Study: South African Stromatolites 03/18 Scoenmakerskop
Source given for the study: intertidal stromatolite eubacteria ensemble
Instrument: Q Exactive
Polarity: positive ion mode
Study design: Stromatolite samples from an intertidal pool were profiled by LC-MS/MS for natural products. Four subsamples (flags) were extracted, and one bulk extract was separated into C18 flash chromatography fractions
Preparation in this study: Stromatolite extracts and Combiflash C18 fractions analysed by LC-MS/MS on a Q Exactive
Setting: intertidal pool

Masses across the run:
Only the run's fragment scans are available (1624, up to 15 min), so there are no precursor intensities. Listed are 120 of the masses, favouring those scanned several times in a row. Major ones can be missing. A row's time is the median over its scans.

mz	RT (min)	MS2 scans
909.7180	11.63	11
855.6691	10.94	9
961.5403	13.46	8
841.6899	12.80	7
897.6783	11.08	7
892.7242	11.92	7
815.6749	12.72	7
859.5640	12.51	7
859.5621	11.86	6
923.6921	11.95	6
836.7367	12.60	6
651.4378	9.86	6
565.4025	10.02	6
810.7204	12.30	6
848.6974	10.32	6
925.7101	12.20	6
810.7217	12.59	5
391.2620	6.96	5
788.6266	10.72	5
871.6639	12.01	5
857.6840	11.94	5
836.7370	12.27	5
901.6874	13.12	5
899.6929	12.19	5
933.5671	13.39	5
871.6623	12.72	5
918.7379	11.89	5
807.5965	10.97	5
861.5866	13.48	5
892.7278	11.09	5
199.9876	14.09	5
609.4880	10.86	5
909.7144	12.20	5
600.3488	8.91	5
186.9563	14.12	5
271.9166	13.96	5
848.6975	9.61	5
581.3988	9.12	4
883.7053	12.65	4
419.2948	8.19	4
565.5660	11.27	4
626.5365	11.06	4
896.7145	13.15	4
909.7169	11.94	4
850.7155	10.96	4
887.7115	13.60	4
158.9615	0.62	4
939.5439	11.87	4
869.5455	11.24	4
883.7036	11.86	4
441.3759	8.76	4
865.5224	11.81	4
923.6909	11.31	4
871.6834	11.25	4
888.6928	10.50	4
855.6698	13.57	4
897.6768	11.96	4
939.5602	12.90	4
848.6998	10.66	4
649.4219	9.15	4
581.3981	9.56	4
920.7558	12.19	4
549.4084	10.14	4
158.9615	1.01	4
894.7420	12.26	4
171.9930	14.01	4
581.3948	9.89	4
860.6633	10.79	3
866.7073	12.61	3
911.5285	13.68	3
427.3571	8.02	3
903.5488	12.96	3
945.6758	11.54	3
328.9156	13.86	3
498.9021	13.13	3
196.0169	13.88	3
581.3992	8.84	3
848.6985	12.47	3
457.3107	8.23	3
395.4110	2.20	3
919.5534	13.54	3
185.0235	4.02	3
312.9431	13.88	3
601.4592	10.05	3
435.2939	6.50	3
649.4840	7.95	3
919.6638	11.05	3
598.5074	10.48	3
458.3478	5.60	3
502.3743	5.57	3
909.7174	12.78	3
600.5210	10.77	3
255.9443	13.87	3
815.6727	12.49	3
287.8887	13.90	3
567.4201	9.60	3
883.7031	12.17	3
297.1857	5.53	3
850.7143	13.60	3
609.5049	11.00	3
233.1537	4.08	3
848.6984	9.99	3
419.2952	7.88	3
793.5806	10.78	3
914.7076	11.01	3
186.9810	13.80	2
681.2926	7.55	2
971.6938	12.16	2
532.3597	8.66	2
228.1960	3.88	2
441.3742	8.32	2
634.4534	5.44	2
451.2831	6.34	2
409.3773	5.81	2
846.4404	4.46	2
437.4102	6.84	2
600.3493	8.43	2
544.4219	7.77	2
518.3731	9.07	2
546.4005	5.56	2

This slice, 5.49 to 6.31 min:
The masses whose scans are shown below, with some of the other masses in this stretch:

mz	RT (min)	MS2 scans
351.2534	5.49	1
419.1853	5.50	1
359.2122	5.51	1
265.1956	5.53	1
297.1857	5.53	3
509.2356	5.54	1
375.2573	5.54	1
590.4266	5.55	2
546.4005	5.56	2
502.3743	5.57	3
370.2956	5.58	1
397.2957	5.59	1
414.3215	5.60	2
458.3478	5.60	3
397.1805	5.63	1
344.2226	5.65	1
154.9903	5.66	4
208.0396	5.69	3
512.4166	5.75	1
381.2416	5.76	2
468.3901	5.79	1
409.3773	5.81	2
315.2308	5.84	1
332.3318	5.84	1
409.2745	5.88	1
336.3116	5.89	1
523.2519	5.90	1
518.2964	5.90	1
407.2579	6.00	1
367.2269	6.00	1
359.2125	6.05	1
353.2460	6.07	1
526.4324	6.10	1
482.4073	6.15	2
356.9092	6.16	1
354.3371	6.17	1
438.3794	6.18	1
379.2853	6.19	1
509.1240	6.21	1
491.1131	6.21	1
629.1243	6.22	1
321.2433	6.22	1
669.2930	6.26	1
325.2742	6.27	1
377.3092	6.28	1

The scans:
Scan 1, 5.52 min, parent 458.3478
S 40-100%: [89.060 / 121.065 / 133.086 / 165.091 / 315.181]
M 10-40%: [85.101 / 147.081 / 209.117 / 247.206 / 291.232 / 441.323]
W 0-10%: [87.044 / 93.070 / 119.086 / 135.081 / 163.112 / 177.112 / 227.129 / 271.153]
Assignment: C25H48NO6+; most likely C25H44O6 as [M+NH4]+. No structure assigned. Likely class: Benzene and substituted derivatives.
Ranked candidates for C25H44O6 [M+NH4]+: CCCCCCC(C)(C)c1ccc(OCCOCCOCCOCCOCCO)cc1: 28%; CCCCCCCCCc1ccc(OCCOCCOCCOCCOCCO)cc1: 14%; other: 58%
Peak formulas, by exact mass: 85.101 C6H13+; 87.044 C4H7O2+; 93.070 C7H9+; 119.086 C9H11+; 121.065 C8H9O+; 147.081 C10H11O+; 165.091 C10H13O2+; 209.117 C12H17O3+; 227.129 C12H19O4+; 247.206 C17H27O+; 315.181 C16H27O6+ (C9H21N lost); 441.323 C25H45O6+ (NH3 lost)

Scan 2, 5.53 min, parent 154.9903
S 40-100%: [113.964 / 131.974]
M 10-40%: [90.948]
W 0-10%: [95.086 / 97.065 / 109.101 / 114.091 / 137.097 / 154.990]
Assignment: Likely iron adduct ion: FeC4H7N2O+.

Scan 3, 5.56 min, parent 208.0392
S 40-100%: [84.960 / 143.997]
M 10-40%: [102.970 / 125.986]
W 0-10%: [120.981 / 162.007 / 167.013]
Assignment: Likely calcium adduct ion: CaC7H10N3O2+.

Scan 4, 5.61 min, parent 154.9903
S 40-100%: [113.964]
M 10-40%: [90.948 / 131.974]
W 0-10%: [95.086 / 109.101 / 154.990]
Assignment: Likely iron adduct ion: FeC4H7N2O+.

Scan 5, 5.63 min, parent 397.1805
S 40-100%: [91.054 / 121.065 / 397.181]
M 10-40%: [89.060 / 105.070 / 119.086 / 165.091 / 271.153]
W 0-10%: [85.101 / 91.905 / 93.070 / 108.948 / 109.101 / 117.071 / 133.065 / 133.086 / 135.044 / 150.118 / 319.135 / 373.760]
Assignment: Candidate ion formulas, none certain: C27H25O3+, score 0.84. If C27H25O3+: assigned ions: 165.091 C10H13O2+, 135.044 C8H7O2+, 133.065 C9H9O+, 121.065 C8H9O+, 119.086 C9H11+, 117.071 C9H9+, 109.101 C8H13+, 105.070 C8H9+, 93.070 C7H9+, 91.054 C7H7+, 85.101 C6H13+. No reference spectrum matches.

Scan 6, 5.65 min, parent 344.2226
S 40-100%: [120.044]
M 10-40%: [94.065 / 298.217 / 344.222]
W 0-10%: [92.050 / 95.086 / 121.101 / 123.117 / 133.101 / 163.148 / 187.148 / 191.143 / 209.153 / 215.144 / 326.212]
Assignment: C21H30NO3+; most likely C21H29NO3 as [M+H]+. No structure assigned.
Peak formulas, by exact mass: 94.065 C6H8N+; 120.044 C7H6NO+; 133.101 C10H13+; 163.148 C12H19+ (C9H11NO3 lost); 191.143 C13H19O+ (C8H11NO2 lost); 215.144 C15H19O+ (C6H11NO2 lost); 298.217 C20H28NO+ (CH2O2 lost); 326.212 C21H28NO2+ (H2O lost); 344.222 C21H30NO3+ precursor

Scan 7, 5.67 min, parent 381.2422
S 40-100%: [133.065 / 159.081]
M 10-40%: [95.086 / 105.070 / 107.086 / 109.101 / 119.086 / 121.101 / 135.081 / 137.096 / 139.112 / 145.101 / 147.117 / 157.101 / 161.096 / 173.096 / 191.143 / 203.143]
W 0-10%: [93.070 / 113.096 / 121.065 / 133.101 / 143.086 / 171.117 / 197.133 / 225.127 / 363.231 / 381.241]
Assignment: Ion formula C25H33O3+; adduct and structure open. Likely class: Prenol lipids.
Peak formulas, by exact mass: 93.070 C7H9+; 95.086 C7H11+; 105.070 C8H9+; 107.086 C8H11+; 109.101 C8H13+; 113.096 C7H13O+; 119.086 C9H11+; 121.065 C8H9O+; 121.101 C9H13+; 133.065 C9H9O+; 133.101 C10H13+; 135.081 C9H11O+; 137.096 C9H13O+; 139.112 C9H15O+; 143.086 C11H11+; 145.101 C11H13+; 147.117 C11H15+; 157.101 C12H13+; 159.081 C11H11O+; 161.096 C11H13O+; 171.117 C13H15+; 173.096 C12H13O+; 191.143 C13H19O+ (C12H14O2 lost); 197.133 C15H17+ (C10H16O3 lost); 203.143 C14H19O+ (C11H14O2 lost); 225.127 C16H17O+ (C9H16O2 lost); 381.241 C25H33O3+ precursor

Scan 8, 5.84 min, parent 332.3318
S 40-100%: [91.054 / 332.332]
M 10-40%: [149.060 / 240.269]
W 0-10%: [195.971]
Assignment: Ion formula C23H42N+; adduct and structure open. Likely class: Benzene and substituted derivatives.
Peak formulas, by exact mass: 91.054 C7H7+; 240.269 C16H34N+ (C7H8 lost); 332.332 C23H42N+ precursor

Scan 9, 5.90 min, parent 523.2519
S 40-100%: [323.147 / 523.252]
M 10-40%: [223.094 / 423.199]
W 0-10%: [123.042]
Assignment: C25H40NaO10+; most likely C25H40O10 as [M+Na]+. No structure assigned.
Ranked candidates for C25H40O10 [M+Na]+: CCC1CC(=O)OC(CC)CC(=O)OC(CC)CC(=O)OC(CC)CC(=O)OC(CC)CC(=O)O1: 13%; CC1OC(=O)C(C)C(C)OC(=O)C(C)C(C)OC(=O)C(C)C(C)OC(=O)C(C)C(C)OC(=O)C1C (in silico): 5%; CCCC1OC(=O)C(CCC)OC(=O)C(CCC)OC(=O)C(CCC)OC(=O)C(CCC)OC1=O (in silico): 3%; other: 79%
Peak formulas, by exact mass: 223.094 C10H16NaO4+; 323.147 C15H24NaO6+; 423.199 C20H32NaO8+ (C5H8O2 lost); 523.252 C25H40NaO10+ precursor

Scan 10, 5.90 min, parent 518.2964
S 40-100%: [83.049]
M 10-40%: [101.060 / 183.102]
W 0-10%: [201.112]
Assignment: Comes out with scan 9, and together they fit one molecule, C25H40O10, as [M+Na]+ there and [M+NH4]+ here. That would make the ion C25H44NO10+.
Peak formulas, by exact mass: 83.049 C5H7O+; 101.060 C5H9O2+; 183.102 C10H15O3+; 201.112 C10H17O4+

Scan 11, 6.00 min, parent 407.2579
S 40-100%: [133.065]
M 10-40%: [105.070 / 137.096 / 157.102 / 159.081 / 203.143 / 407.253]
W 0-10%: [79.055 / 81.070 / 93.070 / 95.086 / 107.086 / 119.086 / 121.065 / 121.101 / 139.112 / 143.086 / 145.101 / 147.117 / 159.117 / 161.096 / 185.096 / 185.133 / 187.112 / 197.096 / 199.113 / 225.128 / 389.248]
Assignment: Best ion formula, uncertain: C27H35O3+.
Peak formulas, by exact mass: 79.055 C6H7+; 81.070 C6H9+; 93.070 C7H9+; 95.086 C7H11+; 105.070 C8H9+; 107.086 C8H11+; 119.086 C9H11+; 121.065 C8H9O+; 121.101 C9H13+; 133.065 C9H9O+; 137.096 C9H13O+; 139.112 C9H15O+; 143.086 C11H11+; 145.101 C11H13+; 147.117 C11H15+; 157.102 C12H13+; 159.081 C11H11O+; 159.117 C12H15+; 161.096 C11H13O+; 185.096 C13H13O+; 185.133 C14H17+; 187.112 C13H15O+; 197.096 C14H13O+; 199.113 C14H15O+; 203.143 C14H19O+; 225.128 C16H17O+ (C11H18O2 lost); 389.248 C27H33O2+ (H2O lost)

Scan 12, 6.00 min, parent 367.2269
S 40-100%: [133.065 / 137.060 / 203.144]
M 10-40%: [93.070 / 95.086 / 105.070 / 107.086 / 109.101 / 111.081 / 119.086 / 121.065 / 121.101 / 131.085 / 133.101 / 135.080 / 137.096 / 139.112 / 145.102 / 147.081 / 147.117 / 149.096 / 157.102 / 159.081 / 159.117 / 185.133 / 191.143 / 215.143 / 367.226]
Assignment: Ion formula C24H31O3+; adduct and structure open.
Peak formulas, by exact mass: 93.070 C7H9+; 95.086 C7H11+; 105.070 C8H9+; 107.086 C8H11+; 109.101 C8H13+; 111.081 C7H11O+; 119.086 C9H11+; 121.065 C8H9O+; 121.101 C9H13+; 131.085 C10H11+; 133.065 C9H9O+; 133.101 C10H13+; 135.080 C9H11O+; 137.060 C8H9O2+; 137.096 C9H13O+; 139.112 C9H15O+; 145.102 C11H13+; 147.081 C10H11O+; 147.117 C11H15+; 149.096 C10H13O+; 157.102 C12H13+; 159.081 C11H11O+; 159.117 C12H15+; 185.133 C14H17+ (C10H14O3 lost); 191.143 C13H19O+ (C11H12O2 lost); 203.144 C14H19O+ (C10H12O2 lost); 215.143 C15H19O+ (C9H12O2 lost); 367.226 C24H31O3+ precursor

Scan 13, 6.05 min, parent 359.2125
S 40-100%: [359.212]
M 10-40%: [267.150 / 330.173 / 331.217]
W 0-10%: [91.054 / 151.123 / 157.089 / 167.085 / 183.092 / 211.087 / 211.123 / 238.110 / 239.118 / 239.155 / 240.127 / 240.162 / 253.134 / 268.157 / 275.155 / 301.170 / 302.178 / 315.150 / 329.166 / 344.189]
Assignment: C24H27N2O+; most likely C24H26N2O as [M+H]+. No structure assigned.
Peak formulas, by exact mass: 91.054 C7H7+; 151.123 C9H15N2+; 167.085 C13H11+ (C11H16N2O lost); 183.092 C12H11N2+ (C12H16O lost); 211.087 C13H11N2O+ (C11H16 lost); 211.123 C14H15N2+ (C10H12O lost); 239.118 C15H15N2O+ (C9H12 lost); 239.155 C16H19N2+ (C8H8O lost); 253.134 C16H17N2O+ (C8H10 lost); 267.150 C17H19N2O+ (C7H8 lost); 268.157 C17H20N2O+•; 275.155 C19H19N2+ (C5H8O lost); 301.170 C21H21N2+ (C3H6O lost); 302.178 C21H22N2+•; 315.150 C21H19N2O+ (C3H8 lost); 329.166 C22H21N2O+ (C2H6 lost); 330.173 C22H22N2O+•; 331.217 C23H27N2+ (CO lost); 359.212 C24H27N2O+ precursor

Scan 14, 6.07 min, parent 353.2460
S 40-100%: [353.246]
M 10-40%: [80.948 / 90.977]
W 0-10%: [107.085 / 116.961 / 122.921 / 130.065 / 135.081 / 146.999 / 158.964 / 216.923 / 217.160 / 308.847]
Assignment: Best ion formula, uncertain: C22H34NaO2+. This ion alone may not settle the call.

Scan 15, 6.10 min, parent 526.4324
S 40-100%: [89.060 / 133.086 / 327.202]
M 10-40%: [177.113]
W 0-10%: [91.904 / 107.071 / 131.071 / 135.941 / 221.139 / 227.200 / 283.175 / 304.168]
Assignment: C27H60NO8+; most likely C27H56O8 as [M+NH4]+. No structure assigned. Likely class: Organooxygen compounds.
Ranked candidates for C27H56O8 [M+NH4]+: CCCCCCCCCCCCCOCCOCCOCCOCCOCCOCCOCCO: 19%; CCCCCCCCCCCC(C)OCCOCCOCCOCCOCCOCCOCCO (in silico): 10%; other: 71%
Peak formulas, by exact mass: 227.200 C14H27O2+; 283.175 C12H27O7+; 327.202 C14H31O8+ (C13H29N lost)

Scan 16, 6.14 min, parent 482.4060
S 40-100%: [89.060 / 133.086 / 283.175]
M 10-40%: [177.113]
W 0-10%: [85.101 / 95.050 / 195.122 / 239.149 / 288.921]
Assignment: C25H56NO7+; most likely C25H52O7 as [M+NH4]+. No structure assigned. Likely class: Organooxygen compounds.
Ranked candidates for C25H52O7 [M+NH4]+: CCCCCCCCCCCCCOCCOCCOCCOCCOCCOCCO: 28%; CCCCCCCCCCCC(C)OCCOCCOCCOCCOCCOCCO (in silico): 6%; other: 66%
Peak formulas, by exact mass: 85.101 C6H13+; 195.122 C8H19O5+; 239.149 C10H23O6+; 283.175 C12H27O7+ (C13H29N lost)

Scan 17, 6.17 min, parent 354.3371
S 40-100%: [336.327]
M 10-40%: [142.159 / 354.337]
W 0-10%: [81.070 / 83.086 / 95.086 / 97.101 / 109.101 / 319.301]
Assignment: Level 3: related to the [M+H]+ ion of 3-hydroxytridecanoyl amylamine, CCCCCCCCCCC(O)CC(=O)NCCCCC, with +C4H6 (+54.0470 Da). 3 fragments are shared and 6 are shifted. So [M+H]+ of C22H43NO2. The link is tentative.
Peak formulas, by exact mass: 81.070 C6H9+; 83.086 C6H11+; 95.086 C7H11+; 97.101 C7H13+; 109.101 C8H13+; 142.159 C9H20N+; 336.327 C22H42NO+ (H2O lost); 354.337 C22H44NO2+ precursor

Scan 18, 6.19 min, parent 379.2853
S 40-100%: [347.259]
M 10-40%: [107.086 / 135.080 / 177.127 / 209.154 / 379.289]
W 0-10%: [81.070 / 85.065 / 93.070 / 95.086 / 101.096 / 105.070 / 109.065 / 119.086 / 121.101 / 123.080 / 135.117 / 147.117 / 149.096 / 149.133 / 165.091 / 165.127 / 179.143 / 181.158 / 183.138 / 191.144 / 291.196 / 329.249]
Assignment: Ion formula C23H39O4+; adduct and structure open.
Peak formulas, by exact mass: 81.070 C6H9+; 85.065 C5H9O+; 93.070 C7H9+; 95.086 C7H11+; 101.096 C6H13O+; 105.070 C8H9+; 107.086 C8H11+; 119.086 C9H11+; 121.101 C9H13+; 135.080 C9H11O+; 135.117 C10H15+; 147.117 C11H15+; 149.133 C11H17+; 165.091 C10H13O2+; 165.127 C11H17O+; 177.127 C12H17O+; 181.158 C12H21O+ (C11H18O3 lost); 209.154 C13H21O2+ (C10H18O2 lost); 291.196 C18H27O3+ (C5H12O lost); 347.259 C22H35O3+ (CH4O lost); 379.289 C23H39O4+ precursor

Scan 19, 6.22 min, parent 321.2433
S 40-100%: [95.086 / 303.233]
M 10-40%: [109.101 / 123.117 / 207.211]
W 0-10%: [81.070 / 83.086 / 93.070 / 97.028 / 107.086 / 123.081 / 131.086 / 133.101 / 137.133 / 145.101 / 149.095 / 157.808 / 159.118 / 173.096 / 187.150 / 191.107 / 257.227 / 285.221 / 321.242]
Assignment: Ion formula C20H33O3+; adduct and structure open.
Peak formulas, by exact mass: 81.070 C6H9+; 93.070 C7H9+; 95.086 C7H11+; 97.028 C5H5O2+; 109.101 C8H13+; 123.117 C9H15+ (C11H18O3 lost); 131.086 C10H11+ (C10H22O3 lost); 137.133 C10H17+ (C10H16O3 lost); 145.101 C11H13+ (C9H20O3 lost); 149.095 C10H13O+ (C10H20O2 lost); 191.107 C12H15O2+ (C8H18O lost); 207.211 C15H27+ (C5H6O3 lost); 257.227 C19H29+ (CH2O2 + H2O lost); 285.221 C20H29O+ (2 H2O lost); 303.233 C20H31O2+ (H2O lost); 321.242 C20H33O3+ precursor

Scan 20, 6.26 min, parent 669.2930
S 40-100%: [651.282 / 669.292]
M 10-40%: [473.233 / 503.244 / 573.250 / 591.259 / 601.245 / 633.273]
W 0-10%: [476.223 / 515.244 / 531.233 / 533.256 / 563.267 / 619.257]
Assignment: C37H41N4O8+; most likely C37H40N4O8 as [M+H]+. No structure assigned. Likely class: Tetrapyrroles and derivatives.
Ranked candidates for C37H40N4O8 [M+H]+: C=Cc1c(C)c2cc3nc(c4c5nc(cc6[nH]c(cc1[nH]2)c(C)c6CC)C(C)=C5C(=O)OC4(O)C(=O)OC)C(CCC(=O)OCCO)C3C: 35%; other: 65%
Peak formulas, by exact mass: 476.223 C32H30NO3+ (C5H11N3O5 lost); 563.267 C34H35N4O4+ (C3H6O4 lost); 591.259 C35H35N4O5+ (C2H6O3 lost); 601.245 C36H33N4O5+; 619.257 C36H35N4O6+; 633.273 C37H37N4O6+ (2 H2O lost); 651.282 C37H39N4O7+ (H2O lost); 669.292 C37H41N4O8+ precursor

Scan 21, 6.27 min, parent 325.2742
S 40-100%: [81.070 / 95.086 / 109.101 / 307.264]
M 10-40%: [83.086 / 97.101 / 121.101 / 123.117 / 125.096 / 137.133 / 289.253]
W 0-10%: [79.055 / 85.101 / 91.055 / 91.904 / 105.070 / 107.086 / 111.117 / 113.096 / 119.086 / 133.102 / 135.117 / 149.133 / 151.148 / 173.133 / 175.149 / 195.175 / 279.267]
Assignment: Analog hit: FA 20:2 | [M+H]+ | delta +15.9949 | +O. (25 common, 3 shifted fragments) That gives C20H36O3 ([M+H]+). Most simply an extra oxygen (hydroxylated or oxidized form), position undetermined. The scaffold is a hypothesis.
Peak formulas, by exact mass: 79.055 C6H7+; 81.070 C6H9+; 83.086 C6H11+; 85.101 C6H13+; 91.055 C7H7+; 95.086 C7H11+; 97.101 C7H13+; 105.070 C8H9+; 107.086 C8H11+; 109.101 C8H13+; 111.117 C8H15+; 113.096 C7H13O+; 119.086 C9H11+; 121.101 C9H13+; 123.117 C9H15+; 125.096 C8H13O+; 133.102 C10H13+; 135.117 C10H15+ (C10H22O3 lost); 137.133 C10H17+ (C10H20O3 lost); 149.133 C11H17+ (C9H20O3 lost); 151.148 C11H19+ (C9H18O3 lost); 175.149 C13H19+; 289.253 C20H33O+ (2 H2O lost); 307.264 C20H35O2+ (H2O lost)

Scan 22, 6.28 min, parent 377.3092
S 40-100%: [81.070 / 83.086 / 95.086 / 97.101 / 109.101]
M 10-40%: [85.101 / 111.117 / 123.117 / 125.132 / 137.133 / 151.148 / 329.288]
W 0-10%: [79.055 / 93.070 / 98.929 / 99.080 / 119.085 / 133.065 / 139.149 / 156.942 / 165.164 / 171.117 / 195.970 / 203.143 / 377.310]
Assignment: Candidate ion formulas, none certain: C21H45O3S+, score 0.73. The first would be C21H44O3S as [M+H]+. If C21H45O3S+: assigned ions: 329.288 C20H41OS+, 165.164 C12H21+, 151.148 C11H19+, 137.133 C10H17+, 125.132 C9H17+, 123.117 C9H15+, 111.117 C8H15+, 109.101 C8H13+, 99.080 C6H11O+, 97.101 C7H13+, 95.086 C7H11+, 85.101 C6H13+, 83.086 C6H11+, 81.070 C6H9+, 79.055 C6H7+. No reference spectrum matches.

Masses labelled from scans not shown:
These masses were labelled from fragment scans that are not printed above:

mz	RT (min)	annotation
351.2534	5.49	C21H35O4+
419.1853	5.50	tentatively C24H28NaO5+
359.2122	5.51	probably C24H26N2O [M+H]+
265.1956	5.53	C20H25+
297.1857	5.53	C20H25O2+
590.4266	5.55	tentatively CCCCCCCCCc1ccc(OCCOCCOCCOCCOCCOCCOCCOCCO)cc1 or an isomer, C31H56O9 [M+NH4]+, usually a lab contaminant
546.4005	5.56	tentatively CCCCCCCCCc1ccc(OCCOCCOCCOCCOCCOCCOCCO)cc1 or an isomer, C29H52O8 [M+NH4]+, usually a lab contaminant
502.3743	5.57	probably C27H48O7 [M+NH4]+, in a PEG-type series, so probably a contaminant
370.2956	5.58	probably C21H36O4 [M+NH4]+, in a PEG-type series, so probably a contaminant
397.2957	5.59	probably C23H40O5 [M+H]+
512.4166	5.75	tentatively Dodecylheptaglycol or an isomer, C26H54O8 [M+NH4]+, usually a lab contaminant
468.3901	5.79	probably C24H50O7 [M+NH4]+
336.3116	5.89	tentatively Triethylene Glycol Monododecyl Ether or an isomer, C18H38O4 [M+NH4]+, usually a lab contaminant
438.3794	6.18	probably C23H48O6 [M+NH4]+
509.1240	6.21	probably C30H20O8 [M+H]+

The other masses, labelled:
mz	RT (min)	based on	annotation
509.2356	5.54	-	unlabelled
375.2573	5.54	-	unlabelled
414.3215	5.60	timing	probably [M+NH4]+ of the molecule that gives 397.2957 (C23H40O5)
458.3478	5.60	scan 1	probably C25H44O6 [M+NH4]+, in a PEG-type series, so probably a contaminant
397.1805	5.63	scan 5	unlabelled
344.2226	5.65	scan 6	probably C21H29NO3 [M+H]+
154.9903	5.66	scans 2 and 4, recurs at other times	probably an iron adduct ion (perhaps background, or a peak's tail)
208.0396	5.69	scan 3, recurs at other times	probably a calcium adduct ion (perhaps background, or a peak's tail)
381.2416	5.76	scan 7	C25H33O3+
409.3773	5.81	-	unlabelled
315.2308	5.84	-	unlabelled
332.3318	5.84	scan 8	C23H42N+
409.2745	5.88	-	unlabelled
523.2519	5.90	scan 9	probably C25H40O10 [M+Na]+
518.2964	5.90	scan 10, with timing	probably [M+NH4]+ of the molecule that gives 523.2519 (C25H40O10)
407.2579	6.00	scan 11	tentatively C27H35O3+
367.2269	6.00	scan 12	C24H31O3+
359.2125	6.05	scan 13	probably C24H26N2O [M+H]+
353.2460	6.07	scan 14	tentatively C22H34NaO2+
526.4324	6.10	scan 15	probably C27H56O8 [M+NH4]+
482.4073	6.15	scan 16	probably C25H52O7 [M+NH4]+
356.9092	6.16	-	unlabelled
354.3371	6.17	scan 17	probably C22H43NO2 [M+H]+
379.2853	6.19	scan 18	C23H39O4+
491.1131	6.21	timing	probably [M+H-H2O]+ of the molecule that gives 509.1240 (C30H20O8)
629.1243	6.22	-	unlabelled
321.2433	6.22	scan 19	C20H33O3+
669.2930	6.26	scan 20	probably C37H40N4O8 [M+H]+
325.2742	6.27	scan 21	probably C20H36O3 [M+H]+
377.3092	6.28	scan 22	unlabelled

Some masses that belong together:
- At 5.59 min, 2 masses probably come from one molecule, C23H40O5: 397.2957 [M+H]+ and 414.3215 [M+NH4]+.
- At 5.90 min, 2 masses probably come from one molecule, C25H40O10: 523.2519 [M+Na]+ and 518.2964 [M+NH4]+.
- At 6.21 min, 2 masses probably come from one molecule, C30H20O8: 509.1240 [M+H]+ and 491.1131 [M+H-H2O]+.